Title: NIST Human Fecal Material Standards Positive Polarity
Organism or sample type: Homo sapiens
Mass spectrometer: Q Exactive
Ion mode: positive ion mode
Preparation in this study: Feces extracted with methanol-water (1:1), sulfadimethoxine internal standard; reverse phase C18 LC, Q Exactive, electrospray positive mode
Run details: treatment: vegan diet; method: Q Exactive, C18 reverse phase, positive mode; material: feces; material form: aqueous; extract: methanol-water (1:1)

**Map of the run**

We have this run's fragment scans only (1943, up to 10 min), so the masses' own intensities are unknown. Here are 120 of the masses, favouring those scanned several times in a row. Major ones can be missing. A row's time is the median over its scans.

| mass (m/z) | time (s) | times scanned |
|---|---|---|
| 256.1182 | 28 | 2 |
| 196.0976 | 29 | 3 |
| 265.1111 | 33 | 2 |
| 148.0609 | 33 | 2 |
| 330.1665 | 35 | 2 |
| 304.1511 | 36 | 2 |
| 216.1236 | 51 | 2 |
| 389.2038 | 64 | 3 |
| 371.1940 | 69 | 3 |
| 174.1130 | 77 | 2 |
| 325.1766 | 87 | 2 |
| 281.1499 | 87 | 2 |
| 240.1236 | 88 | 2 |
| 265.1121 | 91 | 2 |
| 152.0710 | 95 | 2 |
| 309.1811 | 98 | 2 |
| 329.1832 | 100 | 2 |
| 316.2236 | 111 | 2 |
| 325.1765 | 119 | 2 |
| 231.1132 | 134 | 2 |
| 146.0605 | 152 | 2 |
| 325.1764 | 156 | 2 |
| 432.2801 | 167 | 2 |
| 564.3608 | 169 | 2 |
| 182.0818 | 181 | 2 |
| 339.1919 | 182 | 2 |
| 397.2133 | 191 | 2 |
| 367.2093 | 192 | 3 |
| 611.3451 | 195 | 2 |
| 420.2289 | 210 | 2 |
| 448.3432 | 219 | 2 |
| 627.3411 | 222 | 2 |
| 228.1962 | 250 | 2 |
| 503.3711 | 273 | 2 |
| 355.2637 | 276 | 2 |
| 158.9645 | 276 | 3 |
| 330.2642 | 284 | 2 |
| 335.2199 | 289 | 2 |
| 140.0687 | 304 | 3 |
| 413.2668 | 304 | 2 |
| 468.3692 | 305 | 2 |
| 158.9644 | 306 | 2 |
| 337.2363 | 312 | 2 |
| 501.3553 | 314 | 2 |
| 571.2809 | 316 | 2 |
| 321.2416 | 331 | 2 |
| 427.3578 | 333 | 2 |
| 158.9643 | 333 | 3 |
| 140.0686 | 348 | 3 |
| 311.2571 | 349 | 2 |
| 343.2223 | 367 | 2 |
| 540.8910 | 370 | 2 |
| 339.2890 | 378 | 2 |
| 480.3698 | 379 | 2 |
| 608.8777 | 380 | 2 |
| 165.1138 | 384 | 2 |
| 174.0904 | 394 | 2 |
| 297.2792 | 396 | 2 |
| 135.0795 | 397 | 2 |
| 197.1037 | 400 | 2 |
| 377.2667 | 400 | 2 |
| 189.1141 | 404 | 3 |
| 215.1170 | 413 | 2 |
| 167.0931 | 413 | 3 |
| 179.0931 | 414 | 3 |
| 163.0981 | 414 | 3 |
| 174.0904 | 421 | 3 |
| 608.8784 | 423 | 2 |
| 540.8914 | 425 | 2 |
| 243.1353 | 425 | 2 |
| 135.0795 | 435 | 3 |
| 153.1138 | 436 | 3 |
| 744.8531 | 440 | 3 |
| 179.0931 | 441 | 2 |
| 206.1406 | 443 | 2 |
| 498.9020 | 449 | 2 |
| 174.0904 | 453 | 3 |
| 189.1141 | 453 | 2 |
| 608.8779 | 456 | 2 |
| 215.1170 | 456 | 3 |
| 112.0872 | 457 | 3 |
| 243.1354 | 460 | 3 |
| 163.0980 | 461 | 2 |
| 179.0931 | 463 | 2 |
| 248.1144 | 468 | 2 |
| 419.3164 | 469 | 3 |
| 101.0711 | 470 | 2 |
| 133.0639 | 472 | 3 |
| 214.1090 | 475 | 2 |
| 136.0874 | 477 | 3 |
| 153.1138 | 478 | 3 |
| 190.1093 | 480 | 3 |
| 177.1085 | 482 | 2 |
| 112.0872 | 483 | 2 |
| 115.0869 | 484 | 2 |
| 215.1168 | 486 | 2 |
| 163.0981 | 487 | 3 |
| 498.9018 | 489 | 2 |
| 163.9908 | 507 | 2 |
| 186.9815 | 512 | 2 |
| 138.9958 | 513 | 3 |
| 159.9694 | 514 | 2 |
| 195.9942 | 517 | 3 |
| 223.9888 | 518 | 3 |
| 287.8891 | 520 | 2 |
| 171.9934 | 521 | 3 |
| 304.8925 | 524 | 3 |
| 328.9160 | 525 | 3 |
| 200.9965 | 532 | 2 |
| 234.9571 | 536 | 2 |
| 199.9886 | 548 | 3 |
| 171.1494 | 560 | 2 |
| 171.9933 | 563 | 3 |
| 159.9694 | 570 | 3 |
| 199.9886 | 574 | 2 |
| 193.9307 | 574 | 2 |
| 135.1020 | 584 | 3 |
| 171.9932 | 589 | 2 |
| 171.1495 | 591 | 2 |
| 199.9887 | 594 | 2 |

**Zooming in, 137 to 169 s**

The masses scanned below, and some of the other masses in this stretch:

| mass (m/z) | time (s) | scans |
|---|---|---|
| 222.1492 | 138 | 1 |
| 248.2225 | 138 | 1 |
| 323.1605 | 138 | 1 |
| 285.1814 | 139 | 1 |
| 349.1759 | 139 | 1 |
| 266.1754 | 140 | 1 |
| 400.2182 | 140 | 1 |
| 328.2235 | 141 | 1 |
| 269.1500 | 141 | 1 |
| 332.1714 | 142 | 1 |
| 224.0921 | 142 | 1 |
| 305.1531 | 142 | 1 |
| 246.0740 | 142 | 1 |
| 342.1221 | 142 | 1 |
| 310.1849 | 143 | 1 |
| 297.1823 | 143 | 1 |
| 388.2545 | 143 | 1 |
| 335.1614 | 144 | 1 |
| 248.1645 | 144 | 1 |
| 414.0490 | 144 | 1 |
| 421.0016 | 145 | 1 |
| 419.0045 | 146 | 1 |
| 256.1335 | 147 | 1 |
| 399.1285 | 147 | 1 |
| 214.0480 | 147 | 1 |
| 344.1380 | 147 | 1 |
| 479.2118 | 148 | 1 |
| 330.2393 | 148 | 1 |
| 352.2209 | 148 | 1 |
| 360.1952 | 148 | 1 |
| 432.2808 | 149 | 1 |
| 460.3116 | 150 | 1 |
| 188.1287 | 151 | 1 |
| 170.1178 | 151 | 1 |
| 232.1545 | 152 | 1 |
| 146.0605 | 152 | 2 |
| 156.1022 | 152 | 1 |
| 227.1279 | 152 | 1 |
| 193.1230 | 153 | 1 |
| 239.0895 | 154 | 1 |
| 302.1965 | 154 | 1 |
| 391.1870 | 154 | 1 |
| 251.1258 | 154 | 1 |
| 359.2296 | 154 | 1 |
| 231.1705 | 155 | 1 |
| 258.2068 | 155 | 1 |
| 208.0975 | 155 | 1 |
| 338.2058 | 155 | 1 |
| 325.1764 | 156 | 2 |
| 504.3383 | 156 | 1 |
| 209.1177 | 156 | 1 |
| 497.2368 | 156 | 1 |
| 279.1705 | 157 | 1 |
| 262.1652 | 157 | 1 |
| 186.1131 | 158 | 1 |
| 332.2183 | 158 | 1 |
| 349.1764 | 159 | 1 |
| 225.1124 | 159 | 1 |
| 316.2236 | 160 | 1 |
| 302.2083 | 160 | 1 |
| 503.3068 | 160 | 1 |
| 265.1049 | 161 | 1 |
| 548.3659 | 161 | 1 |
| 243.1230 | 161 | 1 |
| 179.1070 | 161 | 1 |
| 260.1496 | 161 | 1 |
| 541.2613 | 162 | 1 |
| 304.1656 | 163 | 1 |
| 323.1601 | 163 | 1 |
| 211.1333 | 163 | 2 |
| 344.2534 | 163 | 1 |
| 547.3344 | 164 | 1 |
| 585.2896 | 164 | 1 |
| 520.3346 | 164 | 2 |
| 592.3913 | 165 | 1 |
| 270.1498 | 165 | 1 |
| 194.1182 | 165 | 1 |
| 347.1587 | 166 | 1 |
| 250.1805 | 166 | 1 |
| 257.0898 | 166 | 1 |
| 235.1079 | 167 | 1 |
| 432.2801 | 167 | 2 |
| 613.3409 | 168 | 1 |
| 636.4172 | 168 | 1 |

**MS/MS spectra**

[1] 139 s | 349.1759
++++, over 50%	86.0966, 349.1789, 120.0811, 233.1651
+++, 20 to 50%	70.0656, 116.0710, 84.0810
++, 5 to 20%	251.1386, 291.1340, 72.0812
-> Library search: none. Formula candidates: C18H25N2O5+ 0.48. Small ions: 120.0811 C8H10N+, 116.0710 C5H10NO2+, 86.0966 C5H12N+, 84.0810 C5H10N+, 72.0812 C4H10N+, 70.0656 C4H8N+. Possible markers: 120.0811 (phenylalanine immonium), 86.0966 (leucine or isoleucine immonium), 84.0810 (lysine or pipecolate immonium).

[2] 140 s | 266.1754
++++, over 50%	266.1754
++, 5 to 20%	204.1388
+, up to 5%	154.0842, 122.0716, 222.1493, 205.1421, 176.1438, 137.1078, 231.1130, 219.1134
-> Ion formula probably C15H24NO3+. Another ion of the same compound would help confirm this.
Peak assignments:
- 176.1438: C12H18N+ (C3H6O3 lost)
- 204.1388: C13H18NO+ (C2H6O2 lost)
- 222.1493: C13H20NO2+ (C2H4O lost)
- 266.1754: C15H24NO3+ precursor

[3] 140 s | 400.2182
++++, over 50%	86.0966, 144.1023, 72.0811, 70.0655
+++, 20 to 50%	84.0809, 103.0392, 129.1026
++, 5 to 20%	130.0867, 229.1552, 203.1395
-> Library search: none. No confident formula. Small ions: 144.1023 C7H14NO2+, 130.0867 C6H12NO2+, 129.1026 C6H13N2O+, 103.0392 C4H7O3+, 86.0966 C5H12N+, 84.0809 C5H10N+, 72.0811 C4H10N+, 70.0655 C4H8N+. Possible markers: 86.0966 (leucine or isoleucine immonium), 84.0809 (lysine or pipecolate immonium), 70.0655 (proline immonium).

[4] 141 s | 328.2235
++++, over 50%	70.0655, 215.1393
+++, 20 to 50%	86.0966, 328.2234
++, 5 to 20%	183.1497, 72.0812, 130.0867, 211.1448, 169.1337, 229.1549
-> Likely formula C16H29N3O4 ([M+H]+, ion C16H30N3O4+).
Structure candidates for C16H29N3O4 [M+H]+, most likely first:
- Ile-Pro-Val, CCC(C)C(N)C(=O)N1CCCC1C(=O)NC(C(=O)O)C(C)C (28%)
- Leu-Pro-Val, CC(C)CC(N)C(=O)N1CCCC1C(=O)NC(C(=O)O)C(C)C (10%)
- CCC(C)C(NC(=O)C1CCCN1C(=O)C(N)C(C)C)C(=O)O (3%)
- none of these (59%)
Peak assignments:
- 70.0655: C4H8N+
- 72.0812: C4H10N+
- 86.0966: C5H12N+
- 130.0867: C6H12NO2+
- 169.1337: C9H17N2O+
- 183.1497: C10H19N2O+
- 211.1448: C11H19N2O2+
- 215.1393: C10H19N2O3+
- 229.1549: C11H21N2O3+ (C5H9NO lost)
- 328.2234: C16H30N3O4+ precursor

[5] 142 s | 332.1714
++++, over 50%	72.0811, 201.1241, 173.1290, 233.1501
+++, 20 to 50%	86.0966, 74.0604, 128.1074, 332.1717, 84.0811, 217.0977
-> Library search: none. No confident formula. Small ions: 173.1290 C8H17N2O2+, 128.1074 C7H14NO+, 86.0966 C5H12N+, 84.0811 C5H10N+, 74.0604 C3H8NO+, 72.0811 C4H10N+. Possible markers: 86.0966 (leucine or isoleucine immonium), 84.0811 (lysine or pipecolate immonium).

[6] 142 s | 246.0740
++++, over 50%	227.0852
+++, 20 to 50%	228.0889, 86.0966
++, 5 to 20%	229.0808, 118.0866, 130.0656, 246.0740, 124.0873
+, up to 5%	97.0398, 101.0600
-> Composition C11H13NNaO4+; not identified further. Another ion of the same compound would help confirm this. Much of the strong signal is not assigned to this ion.

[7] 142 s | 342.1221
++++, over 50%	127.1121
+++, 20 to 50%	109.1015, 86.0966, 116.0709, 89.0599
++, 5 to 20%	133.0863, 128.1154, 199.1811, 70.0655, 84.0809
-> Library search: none. Formula candidates: C12H24NO8S+ 0.56. If C12H24NO8S+: assigned product ions: 133.0863 C6H13O3+, 127.1121 C8H15O+, 116.0709 C5H10NO2+, 109.1015 C8H13+, 89.0599 C4H9O2+, 86.0966 C5H12N+, 84.0809 C5H10N+, 70.0655 C4H8N+.

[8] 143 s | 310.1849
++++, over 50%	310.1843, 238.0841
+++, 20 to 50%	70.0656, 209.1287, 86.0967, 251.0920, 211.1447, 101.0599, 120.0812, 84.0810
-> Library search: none. No confident formula. Small ions: 120.0812 C8H10N+, 101.0599 C5H9O2+, 86.0967 C5H12N+, 84.0810 C5H10N+, 70.0656 C4H8N+. Possible markers: 120.0812 (phenylalanine immonium), 86.0967 (leucine or isoleucine immonium), 84.0810 (lysine or pipecolate immonium).

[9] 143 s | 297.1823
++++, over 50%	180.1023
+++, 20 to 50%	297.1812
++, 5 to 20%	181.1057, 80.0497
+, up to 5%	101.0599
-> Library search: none. Formula candidates: C15H25N2O4+ 0.17. Small ions: 80.0497 C5H6N+.

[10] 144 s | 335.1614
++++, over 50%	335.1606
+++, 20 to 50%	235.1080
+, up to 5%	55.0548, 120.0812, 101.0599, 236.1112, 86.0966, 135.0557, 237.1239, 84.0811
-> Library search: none. Formula candidates: C17H23N2O5+ 0.66. The first would be C17H22N2O5 as [M+H]+. If C17H23N2O5+: fragment formulas: 237.1239 C12H17N2O3+, 235.1080 C12H15N2O3+, 135.0557 C7H7N2O+, 120.0812 C8H10N+, 101.0599 C5H9O2+, 86.0966 C5H12N+, 84.0811 C5H10N+, 55.0548 C4H7+.

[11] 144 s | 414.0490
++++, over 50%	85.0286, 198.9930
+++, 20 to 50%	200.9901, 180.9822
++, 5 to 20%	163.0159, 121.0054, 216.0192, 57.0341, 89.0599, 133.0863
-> [M+NH4]+ of C12H19Cl3O8; probably Sucralose, OCC1OC(OC2(CCl)OC(CCl)C(O)C2O)C(O)C(O)C1Cl or a near isomer. Class: Organooxygen compounds.
Structure candidates for C12H19Cl3O8 [M+NH4]+, most likely first:
- Sucralose, OCC1OC(OC2(CCl)OC(CCl)C(O)C2O)C(O)C(O)C1Cl (46%)
- OCC1OC(CCl)(OC2OC(CCl)C(Cl)C(O)C2O)C(O)C1O (8%)
- OC1C(CCl)OC(OC2(CCl)OC(CCl)C(O)C2O)C(O)C1O (6%)
- OCC1(OC2OC(CCl)C(Cl)C(O)C2O)OC(CCl)C(O)C1O (5%)
- none of these (35%)
Peak assignments:
- 57.0341: C3H5O+
- 85.0286: C4H5O2+
- 89.0599: C4H9O2+
- 121.0054: C4H6ClO2+
- 133.0863: C6H13O3+
- 163.0159: C6H8ClO3+
- 180.9822: C6H7Cl2O2+
- 198.9930: C6H9Cl2O3+
- 216.0192: C6H12Cl2NO3+

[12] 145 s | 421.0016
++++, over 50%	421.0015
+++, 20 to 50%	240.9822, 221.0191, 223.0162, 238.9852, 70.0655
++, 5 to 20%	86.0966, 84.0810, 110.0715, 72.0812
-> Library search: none. No confident formula. Small ions: 110.0715 C5H8N3+, 86.0966 C5H12N+, 84.0810 C5H10N+, 72.0812 C4H10N+, 70.0655 C4H8N+. Possible markers: 110.0715 (histidine immonium), 86.0966 (leucine or isoleucine immonium), 84.0810 (lysine or pipecolate immonium).

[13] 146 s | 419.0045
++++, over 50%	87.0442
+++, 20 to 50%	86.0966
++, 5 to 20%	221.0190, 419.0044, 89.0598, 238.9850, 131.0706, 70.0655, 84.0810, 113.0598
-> Comes out with scan 11, and together they fit one molecule, C12H19Cl3O8, as [M+NH4]+ there and [M+Na]+ here. Going by this scan only: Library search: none. No confident formula. Small ions: 131.0706 C6H11O3+, 113.0598 C6H9O2+, 89.0598 C4H9O2+, 87.0442 C4H7O2+, 86.0966 C5H12N+, 84.0810 C5H10N+, 70.0655 C4H8N+. Possible markers: 89.0598 (polyethylene glycol unit), 86.0966 (leucine or isoleucine immonium).

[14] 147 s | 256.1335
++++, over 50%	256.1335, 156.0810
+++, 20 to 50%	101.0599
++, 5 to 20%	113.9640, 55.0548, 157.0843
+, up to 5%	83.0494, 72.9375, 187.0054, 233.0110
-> Likely formula C16H18NO2 ([M]+, ion C16H18NO2+). Class: Pyridines and derivatives.
Structure candidates for C16H18NO2 [M]+, most likely first:
- O=C(O)CCCC[n+]1ccc(-c2ccccc2)cc1 (in silico) (18%)
- O=C(O)CCCC[n+]1cccc(-c2ccccc2)c1 (in silico) (3%)
- none of these (79%)
Peak assignments:
- 55.0548: C4H7+
- 83.0494: C5H7O+
- 101.0599: C5H9O2+
- 156.0810: C11H10N+
- 256.1335: C16H18NO2+ precursor

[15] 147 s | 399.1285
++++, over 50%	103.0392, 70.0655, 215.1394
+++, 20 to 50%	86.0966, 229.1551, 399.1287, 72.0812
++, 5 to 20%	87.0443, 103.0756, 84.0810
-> Likely Riboflavin, Cc1cc2nc3c(=O)[nH]c(=O)nc-3n(CC(O)C(O)C(O)CO)c2cc1C (C17H20N4O6, [M+Na]+). Another ion of the same compound would help confirm this.
Peak assignments:
- 70.0655: C4H8N+
- 72.0812: C4H10N+
- 84.0810: C5H10N+
- 86.0966: C5H12N+
- 87.0443: C4H7O2+
- 103.0392: C4H7O3+
- 103.0756: C5H11O2+
- 399.1287: C17H20N4NaO6+ precursor

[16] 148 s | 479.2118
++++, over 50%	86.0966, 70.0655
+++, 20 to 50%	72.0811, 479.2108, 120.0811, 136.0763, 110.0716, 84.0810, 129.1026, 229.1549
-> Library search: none. Formula candidates: C26H31N4O3S+ 0.30. Small ions: 136.0763 C8H10NO+, 129.1026 C6H13N2O+, 120.0811 C8H10N+, 110.0716 C5H8N3+, 86.0966 C5H12N+, 84.0810 C5H10N+, 72.0811 C4H10N+, 70.0655 C4H8N+. Possible markers: 136.0763 (tyrosine immonium), 120.0811 (phenylalanine immonium), 110.0716 (histidine immonium).

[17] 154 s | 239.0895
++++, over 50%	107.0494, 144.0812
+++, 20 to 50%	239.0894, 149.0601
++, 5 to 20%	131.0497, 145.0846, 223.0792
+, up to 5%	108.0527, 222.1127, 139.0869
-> Tentatively Lactone G (AA-DEG), O=C1CCCCC(=O)OCCOCCO1 (C10H16O5, [M+Na]+). Another ion of the same compound would help confirm this.
Peak assignments:
- 107.0494: C7H7O+
- 131.0497: C9H7O+
- 149.0601: C9H9O2+
- 239.0894: C10H16NaO5+ precursor

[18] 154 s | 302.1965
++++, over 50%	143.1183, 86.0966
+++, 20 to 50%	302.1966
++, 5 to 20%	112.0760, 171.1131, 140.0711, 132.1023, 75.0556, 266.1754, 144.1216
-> Ion formula probably C15H28NO5+. Another ion of the same compound would help confirm this.

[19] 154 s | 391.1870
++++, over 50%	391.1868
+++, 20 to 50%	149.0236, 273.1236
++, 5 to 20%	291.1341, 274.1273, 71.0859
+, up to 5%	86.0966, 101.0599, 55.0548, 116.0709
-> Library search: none. Formula candidates: C20H27N2O6+ 0.59. If C20H27N2O6+: fragment formulas: 291.1341 C15H19N2O4+, 273.1236 C15H17N2O3+, 149.0236 C8H5O3+, 116.0709 C5H10NO2+, 101.0599 C5H9O2+, 86.0966 C5H12N+, 71.0859 C5H11+, 55.0548 C4H7+.

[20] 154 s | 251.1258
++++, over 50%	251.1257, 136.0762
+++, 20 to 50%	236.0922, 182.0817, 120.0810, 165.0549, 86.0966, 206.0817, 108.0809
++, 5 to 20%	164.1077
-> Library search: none. No confident formula. Small ions: 120.0810 C8H10N+, 108.0809 C7H10N+, 86.0966 C5H12N+. Possible markers: 120.0810 (phenylalanine immonium), 86.0966 (leucine or isoleucine immonium).

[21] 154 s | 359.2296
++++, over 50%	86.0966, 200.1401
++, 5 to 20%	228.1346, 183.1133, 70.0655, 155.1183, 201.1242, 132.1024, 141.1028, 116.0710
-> Tentatively Asn-Leu-Ile, CCC(C)C(NC(=O)C(CC(C)C)NC(=O)C(N)CC(N)=O)C(=O)O or a related isomer (C16H30N4O5, [M+H]+). Class: Polypeptides.
Peak assignments:
- 70.0655: C4H8N+
- 86.0966: C5H12N+
- 116.0710: C5H10NO2+
- 132.1024: C6H14NO2+
- 141.1028: C7H13N2O+
- 155.1183: C8H15N2O+
- 183.1133: C9H15N2O2+
- 200.1401: C9H18N3O2+
- 201.1242: C9H17N2O3+
- 228.1346: C10H18N3O3+

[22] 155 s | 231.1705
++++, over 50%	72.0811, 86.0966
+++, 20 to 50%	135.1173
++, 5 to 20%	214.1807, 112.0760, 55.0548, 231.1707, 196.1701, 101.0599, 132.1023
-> Likely formula C11H22N2O3 ([M+H]+, ion C11H23N2O3+). Class: Carboxylic acids and derivatives.
Structure candidates for C11H22N2O3 [M+H]+, most likely first:
- Valylleucine, CC(C)CC(NC(=O)C(N)C(C)C)C(=O)O (12%)
- ValylIsoleucine, CCC(C)C(NC(=O)C(N)C(C)C)C(=O)O (7%)
- none of these (81%)
Peak assignments:
- 55.0548: C4H7+
- 72.0811: C4H10N+
- 86.0966: C5H12N+
- 101.0599: C5H9O2+
- 112.0760: C6H10NO+
- 132.1023: C6H14NO2+ (C5H9NO lost)
- 135.1173: C10H15+
- 231.1707: C11H23N2O3+ precursor

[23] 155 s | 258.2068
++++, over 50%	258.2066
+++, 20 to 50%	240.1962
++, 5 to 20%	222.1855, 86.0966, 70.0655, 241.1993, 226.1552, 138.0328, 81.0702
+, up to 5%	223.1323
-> Ion formula probably C14H28NO3+.
Peak assignments:
- 70.0655: C4H8N+
- 81.0702: C6H9+
- 86.0966: C5H12N+
- 222.1855: C14H24NO+ (2 H2O lost)
- 240.1962: C14H26NO2+ (H2O lost)
- 258.2066: C14H28NO3+ precursor

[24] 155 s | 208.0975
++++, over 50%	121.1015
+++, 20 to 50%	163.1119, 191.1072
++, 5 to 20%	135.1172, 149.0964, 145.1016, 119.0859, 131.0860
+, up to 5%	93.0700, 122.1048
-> Ion formula probably C11H14NO3+. A better scan would help confirm this.
Peak assignments:
- 93.0700: C7H9+
- 119.0859: C9H11+ (C2H3NO3 lost)
- 121.1015: C9H13+ (C2HNO3 lost)
- 131.0860: C10H11+ (CH3NO3 lost)
- 149.0964: C10H13O+ (CHNO2 lost)

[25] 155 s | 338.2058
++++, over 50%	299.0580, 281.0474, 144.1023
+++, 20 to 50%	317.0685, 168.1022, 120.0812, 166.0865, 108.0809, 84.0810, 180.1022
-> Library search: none. No confident formula. Small ions: 144.1023 C7H14NO2+, 120.0812 C8H10N+, 108.0809 C7H10N+, 84.0810 C5H10N+. Possible markers: 120.0812 (phenylalanine immonium), 84.0810 (lysine or pipecolate immonium).

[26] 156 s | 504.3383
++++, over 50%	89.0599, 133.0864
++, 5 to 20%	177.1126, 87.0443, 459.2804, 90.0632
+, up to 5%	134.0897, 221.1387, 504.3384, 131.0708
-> Tentatively CCOCCOCCOCCOCCOCCOCCOCCOCCOCCOCCO (C22H46O11, [M+NH4]+). Class: Organooxygen compounds.
Structure candidates for C22H46O11 [M+NH4]+, most likely first:
- CCOCCOCCOCCOCCOCCOCCOCCOCCOCCOCCO (64%)
- OCCOCCOCCOCCOCCCCOCCOCCOCCOCCOCCO (3%)
- none of these (33%)
Peak assignments:
- 87.0443: C4H7O2+
- 89.0599: C4H9O2+
- 133.0864: C6H13O3+
- 177.1126: C8H17O4+
- 459.2804: C20H43O11+ (C2H7N lost)
- 504.3384: C22H50NO11+ precursor

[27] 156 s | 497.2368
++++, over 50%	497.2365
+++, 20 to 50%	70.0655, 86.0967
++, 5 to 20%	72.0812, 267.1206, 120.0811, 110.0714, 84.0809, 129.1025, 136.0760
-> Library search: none. No confident formula. Small ions: 136.0760 C8H10NO+, 129.1025 C6H13N2O+, 120.0811 C8H10N+, 110.0714 C5H8N3+, 86.0967 C5H12N+, 84.0809 C5H10N+, 72.0812 C4H10N+, 70.0655 C4H8N+. Possible markers: 136.0760 (tyrosine immonium), 120.0811 (phenylalanine immonium), 110.0714 (histidine immonium).

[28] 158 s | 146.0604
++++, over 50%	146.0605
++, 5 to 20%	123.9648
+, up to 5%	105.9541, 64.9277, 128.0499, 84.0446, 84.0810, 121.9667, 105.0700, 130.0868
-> Composition C9H8NO+; not identified further. A better scan would help confirm this.

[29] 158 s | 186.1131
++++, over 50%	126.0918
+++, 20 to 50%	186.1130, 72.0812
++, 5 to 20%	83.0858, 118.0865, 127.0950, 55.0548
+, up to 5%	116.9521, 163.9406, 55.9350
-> Likely formula C9H15NO3 ([M+H]+, ion C9H16NO3+).
Peak assignments:
- 55.0548: C4H7+
- 72.0812: C4H10N+
- 83.0858: C6H11+
- 118.0865: C5H12NO2+ (C4H4O lost)
- 126.0918: C7H12NO+ (C2H4O2 lost)
- 186.1130: C9H16NO3+ precursor

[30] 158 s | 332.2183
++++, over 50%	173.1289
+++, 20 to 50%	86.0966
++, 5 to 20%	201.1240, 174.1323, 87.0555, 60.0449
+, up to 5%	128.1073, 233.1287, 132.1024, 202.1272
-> Likely formula C15H29N3O5 ([M+H]+, ion C15H30N3O5+). Class: Carboxylic acids and derivatives.
Structure candidates for C15H29N3O5 [M+H]+, most likely first:
- Ser-Ile-Ile, CCC(C)C(NC(=O)C(NC(=O)C(N)CO)C(C)CC)C(=O)O (16%)
- Ser-Ile-Leu, CCC(C)C(NC(=O)C(N)CO)C(=O)NC(CC(C)C)C(=O)O (10%)
- Ser-Leu-Leu, CC(C)CC(NC(=O)C(CC(C)C)NC(=O)C(N)CO)C(=O)O (4%)
- Ser-Leu-Ile, CCC(C)C(NC(=O)C(CC(C)C)NC(=O)C(N)CO)C(=O)O (4%)
- none of these (66%)
Peak assignments:
- 60.0449: C2H6NO+
- 86.0966: C5H12N+
- 87.0555: C3H7N2O+
- 173.1289: C8H17N2O2+
- 201.1240: C9H17N2O3+

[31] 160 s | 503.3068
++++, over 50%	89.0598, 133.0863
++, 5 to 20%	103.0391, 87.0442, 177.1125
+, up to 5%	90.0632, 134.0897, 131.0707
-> [M+H]+, C22H46O12, OCCOCCOCCOCCOCCOCCOCCOCCOCCOCCOCCO, undecaethylene glycol [level 2]. Class: Organic oxygen compounds > Organooxygen compounds.
Peak assignments:
- 87.0442: C4H7O2+
- 89.0598: C4H9O2+ (*CCOCCO)
- 131.0707: C6H11O3+
- 133.0863: C6H13O3+ (*CCOCCOCCO)
- 177.1125: C8H17O4+ (*CCOCCOCCOCCO)

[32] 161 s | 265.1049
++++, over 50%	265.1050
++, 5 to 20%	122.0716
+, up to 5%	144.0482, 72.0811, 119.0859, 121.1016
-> Composition C12H18NaO5+; not identified further. Another ion of the same compound would help confirm this.

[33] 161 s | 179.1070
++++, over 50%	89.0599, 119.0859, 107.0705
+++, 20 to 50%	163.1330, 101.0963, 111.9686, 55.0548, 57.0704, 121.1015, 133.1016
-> Likely formula C11H14O2 ([M+H]+, ion C11H15O2+).
Peak assignments:
- 55.0548: C4H7+
- 57.0704: C4H9+
- 119.0859: C9H11+ (C2H4O2 lost)
- 121.1015: C9H13+ (C2H2O2 lost)
- 133.1016: C10H13+ (CH2O2 lost)

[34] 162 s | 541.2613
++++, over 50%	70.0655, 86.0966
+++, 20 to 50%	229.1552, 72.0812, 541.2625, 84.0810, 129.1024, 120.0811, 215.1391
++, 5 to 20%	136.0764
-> Elutes with scan 31, and together they fit one molecule, C22H46O12, as [M+H]+ there and [M+K]+ here. Going by this scan only: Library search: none. Formula candidates: C22H41N2O13+ 0.61. If C22H41N2O13+: fragments: 229.1552 C11H21N2O3+, 215.1391 C10H19N2O3+, 136.0764 C8H10NO+, 129.1024 C6H13N2O+, 120.0811 C8H10N+, 86.0966 C5H12N+, 84.0810 C5H10N+, 72.0812 C4H10N+, 70.0655 C4H8N+.

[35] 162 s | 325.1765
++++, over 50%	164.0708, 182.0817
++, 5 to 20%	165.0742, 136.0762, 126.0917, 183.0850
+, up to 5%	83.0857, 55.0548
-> Ion formula probably C16H25N2O5+. Another ion of the same compound would help confirm this.
Peak assignments:
- 83.0857: C6H11+
- 126.0917: C7H12NO+
- 136.0762: C8H10NO+
- 164.0708: C9H10NO2+
- 182.0817: C9H12NO3+

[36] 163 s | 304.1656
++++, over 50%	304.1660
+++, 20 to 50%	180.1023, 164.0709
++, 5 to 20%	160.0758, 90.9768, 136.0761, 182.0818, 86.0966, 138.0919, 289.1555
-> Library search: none. Formula candidates: C16H22N3O3+ 0.32. Small ions: 138.0919 C8H12NO+, 136.0761 C8H10NO+, 86.0966 C5H12N+. Possible markers: 136.0761 (tyrosine immonium), 86.0966 (leucine or isoleucine immonium).

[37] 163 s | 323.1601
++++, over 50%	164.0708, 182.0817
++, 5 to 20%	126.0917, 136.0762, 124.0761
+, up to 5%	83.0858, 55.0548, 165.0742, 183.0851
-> Ion formula probably C16H23N2O5+.
Peak assignments:
- 83.0858: C6H11+
- 124.0761: C7H10NO+
- 126.0917: C7H12NO+
- 136.0762: C8H10NO+
- 164.0708: C9H10NO2+
- 182.0817: C9H12NO3+

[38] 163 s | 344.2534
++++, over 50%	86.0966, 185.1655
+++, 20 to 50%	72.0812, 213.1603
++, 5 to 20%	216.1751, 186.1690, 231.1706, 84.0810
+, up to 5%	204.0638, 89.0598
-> Likely formula C17H33N3O4 ([M+H]+, ion C17H34N3O4+). Class: Polypeptides.
Structure candidates for C17H33N3O4 [M+H]+, most likely first:
- Val-Ile-Ile, CCC(C)C(NC(=O)C(NC(=O)C(N)C(C)C)C(C)CC)C(=O)O (6%)
- Val-Ile-Leu, CCC(C)C(NC(=O)C(N)C(C)C)C(=O)NC(CC(C)C)C(=O)O (4%)
- Val-Leu-Ile, CCC(C)C(NC(=O)C(CC(C)C)NC(=O)C(N)C(C)C)C(=O)O (3%)
- none of these (87%)
Peak assignments:
- 72.0812: C4H10N+
- 84.0810: C5H10N+
- 86.0966: C5H12N+
- 185.1655: C10H21N2O+
- 213.1603: C11H21N2O2+
- 216.1751: C15H22N+
- 231.1706: C11H23N2O3+

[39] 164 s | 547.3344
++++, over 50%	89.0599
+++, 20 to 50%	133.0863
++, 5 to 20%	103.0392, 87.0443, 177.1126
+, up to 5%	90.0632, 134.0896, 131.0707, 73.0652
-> Likely dodecaethylene glycol, OCCOCCOCCOCCOCCOCCOCCOCCOCCOCCOCCOCCO (C24H50O13, [M+H]+).
Structure candidates for C24H50O13 [M+H]+, most likely first:
- dodecaethylene glycol, OCCOCCOCCOCCOCCOCCOCCOCCOCCOCCOCCOCCO (83%)
- none of these (17%)
Peak assignments:
- 87.0443: C4H7O2+
- 89.0599: C4H9O2+ (*CCOCCO)
- 103.0392: C4H7O3+
- 133.0863: C6H13O3+ (*CCOCCOCCO)
- 177.1126: C8H17O4+ (*CCOCCOCCOCCO)

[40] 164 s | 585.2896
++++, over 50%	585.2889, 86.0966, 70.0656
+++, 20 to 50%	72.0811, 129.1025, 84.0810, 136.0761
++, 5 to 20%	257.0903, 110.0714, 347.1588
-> Elutes with scan 39, and together they fit one molecule, C24H50O13, as [M+H]+ there and [M+K]+ here. Without that clue: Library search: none. No confident formula. Small ions: 136.0761 C8H10NO+, 129.1025 C6H13N2O+, 110.0714 C5H8N3+, 86.0966 C5H12N+, 84.0810 C5H10N+, 72.0811 C4H10N+, 70.0656 C4H8N+. Possible markers: 136.0761 (tyrosine immonium), 86.0966 (leucine or isoleucine immonium), 84.0810 (lysine or pipecolate immonium).

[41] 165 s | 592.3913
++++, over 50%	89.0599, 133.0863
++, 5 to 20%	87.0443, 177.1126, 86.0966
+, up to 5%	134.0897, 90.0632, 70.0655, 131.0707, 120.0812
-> Likely formula C26H54O13 ([M+NH4]+, ion C26H58NO13+). Class: Organooxygen compounds.
Structure candidates for C26H54O13 [M+NH4]+, most likely first:
- CCOCCOCCOCCOCCOCCOCCOCCOCCOCCOCCOCCOCCO (43%)
- OCCOCCOCCOCCOCCOCCCCOCCOCCOCCOCCOCCOCCO (5%)
- none of these (52%)
Peak assignments:
- 87.0443: C4H7O2+
- 89.0599: C4H9O2+
- 131.0707: C6H11O3+
- 133.0863: C6H13O3+
- 177.1126: C8H17O4+

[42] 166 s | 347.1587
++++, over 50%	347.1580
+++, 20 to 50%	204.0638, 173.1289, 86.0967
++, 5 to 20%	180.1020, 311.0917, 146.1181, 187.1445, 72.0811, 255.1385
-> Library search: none. No confident formula. Small ions: 173.1289 C8H17N2O2+, 146.1181 C7H16NO2+, 86.0967 C5H12N+, 72.0811 C4H10N+. Possible markers: 86.0967 (leucine or isoleucine immonium).

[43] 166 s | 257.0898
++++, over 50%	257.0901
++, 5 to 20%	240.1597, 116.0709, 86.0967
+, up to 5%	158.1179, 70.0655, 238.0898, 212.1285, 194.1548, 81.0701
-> Composition C12H14N2NaO3+; not identified further. Another ion of the same compound would help confirm this.

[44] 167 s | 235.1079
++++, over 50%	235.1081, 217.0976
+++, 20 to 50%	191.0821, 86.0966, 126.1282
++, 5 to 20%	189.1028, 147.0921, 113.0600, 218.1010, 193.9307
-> Tentatively 4-(2-hydroxyethyl)-6,7-dimethyl-1H-quinoxaline-2,3-dione, Cc1cc2[nH]c(=O)c(=O)n(CCO)c2cc1C (C12H14N2O3, [M+H]+).
Structure candidates for C12H14N2O3 [M+H]+, most likely first:
- 4-(2-hydroxyethyl)-6,7-dimethyl-1H-quinoxaline-2,3-dione, Cc1cc2[nH]c(=O)c(=O)n(CCO)c2cc1C (52%)
- none of these (48%)
Peak assignments:
- 113.0600: C6H9O2+
- 147.0921: C9H11N2+ (C3H4O3 lost)
- 189.1028: C11H13N2O+ (CH2O2 lost)
- 191.0821: C10H11N2O2+ (C2H4O lost)
- 217.0976: C12H13N2O2+ (H2O lost)
- 235.1081: C12H15N2O3+ precursor

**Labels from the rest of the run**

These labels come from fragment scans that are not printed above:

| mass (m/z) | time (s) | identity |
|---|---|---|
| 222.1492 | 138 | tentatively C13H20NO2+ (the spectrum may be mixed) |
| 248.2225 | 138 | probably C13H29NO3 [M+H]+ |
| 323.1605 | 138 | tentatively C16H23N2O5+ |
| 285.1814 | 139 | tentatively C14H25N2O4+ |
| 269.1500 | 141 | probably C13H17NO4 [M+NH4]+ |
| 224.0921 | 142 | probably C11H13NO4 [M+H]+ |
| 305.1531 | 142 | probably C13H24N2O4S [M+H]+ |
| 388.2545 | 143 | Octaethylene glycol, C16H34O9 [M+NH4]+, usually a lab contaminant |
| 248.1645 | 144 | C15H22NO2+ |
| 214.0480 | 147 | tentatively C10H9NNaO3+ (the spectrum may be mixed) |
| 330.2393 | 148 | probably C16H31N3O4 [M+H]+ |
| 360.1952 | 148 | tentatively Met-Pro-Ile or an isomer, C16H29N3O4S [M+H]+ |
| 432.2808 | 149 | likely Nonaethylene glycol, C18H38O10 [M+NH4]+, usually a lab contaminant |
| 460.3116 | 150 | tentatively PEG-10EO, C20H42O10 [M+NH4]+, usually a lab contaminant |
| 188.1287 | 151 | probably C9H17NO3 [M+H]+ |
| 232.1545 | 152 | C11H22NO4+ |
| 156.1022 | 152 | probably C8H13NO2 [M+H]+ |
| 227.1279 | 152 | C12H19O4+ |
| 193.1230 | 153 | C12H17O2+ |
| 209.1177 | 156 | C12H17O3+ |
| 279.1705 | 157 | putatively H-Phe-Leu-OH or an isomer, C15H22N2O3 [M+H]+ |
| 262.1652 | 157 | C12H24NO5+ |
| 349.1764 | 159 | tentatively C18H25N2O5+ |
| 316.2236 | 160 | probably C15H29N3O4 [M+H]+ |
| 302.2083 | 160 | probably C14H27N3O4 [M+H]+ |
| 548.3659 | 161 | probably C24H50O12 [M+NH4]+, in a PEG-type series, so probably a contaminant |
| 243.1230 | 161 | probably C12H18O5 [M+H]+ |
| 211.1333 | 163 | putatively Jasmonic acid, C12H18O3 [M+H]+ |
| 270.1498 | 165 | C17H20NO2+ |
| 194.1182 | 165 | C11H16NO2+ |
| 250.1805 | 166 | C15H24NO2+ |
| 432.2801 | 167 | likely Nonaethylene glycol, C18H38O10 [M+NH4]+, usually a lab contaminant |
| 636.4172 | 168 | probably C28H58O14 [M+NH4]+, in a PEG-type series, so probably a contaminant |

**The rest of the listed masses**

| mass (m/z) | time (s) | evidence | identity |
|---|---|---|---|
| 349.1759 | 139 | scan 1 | not assigned |
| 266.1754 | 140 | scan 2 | tentatively C15H24NO3+ |
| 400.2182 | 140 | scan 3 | not assigned |
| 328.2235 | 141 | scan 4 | probably C16H29N3O4 [M+H]+ |
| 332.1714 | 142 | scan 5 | not assigned |
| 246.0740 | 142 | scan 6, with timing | probably [M+Na]+ of the molecule that gives 224.0921 (C11H13NO4) |
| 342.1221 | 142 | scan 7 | not assigned |
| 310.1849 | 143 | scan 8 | not assigned |
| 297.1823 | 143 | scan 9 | not assigned |
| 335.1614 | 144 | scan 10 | not assigned |
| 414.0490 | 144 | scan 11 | likely Sucralose or an isomer, C12H19Cl3O8 [M+NH4]+ |
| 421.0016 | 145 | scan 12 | not assigned |
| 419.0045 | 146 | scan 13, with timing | probably [M+Na]+ of the molecule that gives 414.0490 (likely Sucralose or an isomer) |
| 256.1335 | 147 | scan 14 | probably C16H18NO2 [M]+ |
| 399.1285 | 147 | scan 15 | likely Riboflavin, C17H20N4O6 [M+Na]+ |
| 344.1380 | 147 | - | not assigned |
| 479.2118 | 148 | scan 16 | not assigned |
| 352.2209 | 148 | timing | probably [M+Na]+ of the molecule that gives 330.2393 (C16H31N3O4) |
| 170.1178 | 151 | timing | probably [M+H-H2O]+ of the molecule that gives 188.1287 (C9H17NO3) |
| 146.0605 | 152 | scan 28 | probably C9H8NO+ |
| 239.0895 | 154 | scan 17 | tentatively Lactone G (AA-DEG), C10H16O5 [M+Na]+, usually a lab contaminant |
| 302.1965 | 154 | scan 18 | tentatively C15H28NO5+ |
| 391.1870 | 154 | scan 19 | not assigned |
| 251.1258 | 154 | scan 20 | not assigned |
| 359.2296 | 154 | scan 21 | tentatively Asn-Leu-Ile or an isomer, C16H30N4O5 [M+H]+ |
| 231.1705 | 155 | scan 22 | probably C11H22N2O3 [M+H]+ |
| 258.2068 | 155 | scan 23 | tentatively C14H28NO3+ |
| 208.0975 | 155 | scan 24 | tentatively C11H14NO3+ |
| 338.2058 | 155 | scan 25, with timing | probably [M+Na]+ of the molecule that gives 316.2236 (C15H29N3O4) |
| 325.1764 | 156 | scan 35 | tentatively C16H25N2O5+ |
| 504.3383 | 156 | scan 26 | tentatively CCOCCOCCOCCOCCOCCOCCOCCOCCOCCOCCO, C22H46O11 [M+NH4]+, usually a lab contaminant |
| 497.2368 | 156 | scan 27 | not assigned |
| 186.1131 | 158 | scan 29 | probably C9H15NO3 [M+H]+ |
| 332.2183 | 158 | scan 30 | probably C15H29N3O5 [M+H]+ |
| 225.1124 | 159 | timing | probably [M+H-H2O]+ of the molecule that gives 243.1230 (C12H18O5) |
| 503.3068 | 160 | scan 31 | putatively undecaethylene glycol, C22H46O12 [M+H]+, usually a lab contaminant |
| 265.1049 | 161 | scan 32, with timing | probably [M+Na]+ of the molecule that gives 243.1230 (C12H18O5) |
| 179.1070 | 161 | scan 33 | probably C11H14O2 [M+H]+ |
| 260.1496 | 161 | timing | probably [M+NH4]+ of the molecule that gives 243.1230 (C12H18O5) |
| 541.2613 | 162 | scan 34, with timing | probably [M+K]+ of the molecule that gives 503.3068 (putatively undecaethylene glycol), usually a lab contaminant |
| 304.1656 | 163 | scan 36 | not assigned |
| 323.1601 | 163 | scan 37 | tentatively C16H23N2O5+ |
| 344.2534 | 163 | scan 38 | probably C17H33N3O4 [M+H]+ |
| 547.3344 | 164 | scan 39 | likely dodecaethylene glycol, C24H50O13 [M+H]+, usually a lab contaminant |
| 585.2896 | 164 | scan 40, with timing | probably [M+K]+ of the molecule that gives 547.3344 (likely dodecaethylene glycol), usually a lab contaminant |
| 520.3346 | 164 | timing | probably [M+NH4]+ of the molecule that gives 503.3068 (putatively undecaethylene glycol), usually a lab contaminant |
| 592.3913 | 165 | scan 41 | probably C26H54O13 [M+NH4]+, in a PEG-type series, so probably a contaminant |
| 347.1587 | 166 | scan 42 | not assigned |
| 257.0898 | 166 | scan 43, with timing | probably [M+Na]+ of the molecule that gives 235.1079 (C12H14N2O3) |
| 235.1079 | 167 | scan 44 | tentatively 4-(2-hydroxyethyl)-6,7-dimethyl-1H-quinoxaline-2,3-dione, C12H14N2O3 [M+H]+ |
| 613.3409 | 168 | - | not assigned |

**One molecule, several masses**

- At 142 s, 2 masses probably come from one molecule, C11H13NO4: 224.0921 [M+H]+ and 246.0740 [M+Na]+.
- At 144 s, 2 masses probably come from one molecule, likely Sucralose or an isomer (C12H19Cl3O8): 414.0490 [M+NH4]+ and 419.0045 [M+Na]+.
- At 148 s, 2 masses probably come from one molecule, C16H31N3O4: 330.2393 [M+H]+ and 352.2209 [M+Na]+.
- At 151 s, 2 masses probably come from one molecule, C9H17NO3: 188.1287 [M+H]+ and 170.1178 [M+H-H2O]+.
- At 160 s, 2 masses probably come from one molecule, C15H29N3O4: 316.2236 [M+H]+ and 338.2058 [M+Na]+.
- At 160 s, 3 masses probably come from one molecule, putatively undecaethylene glycol (C22H46O12), usually a lab contaminant: 503.3068 [M+H]+, 520.3346 [M+NH4]+ and 541.2613 [M+K]+.
- At 161 s, 4 masses probably come from one molecule, C12H18O5: 243.1230 [M+H]+, 265.1049 [M+Na]+, 260.1496 [M+NH4]+ and 225.1124 [M+H-H2O]+.
- At 164 s, 2 masses probably come from one molecule, likely dodecaethylene glycol (C24H50O13), usually a lab contaminant: 547.3344 [M+H]+ and 585.2896 [M+K]+.
- At 167 s, 2 masses probably come from one molecule, tentatively 4-(2-hydroxyethyl)-6,7-dimethyl-1H-quinoxaline-2,3-dione (C12H14N2O3): 235.1079 [M+H]+ and 257.0898 [M+Na]+.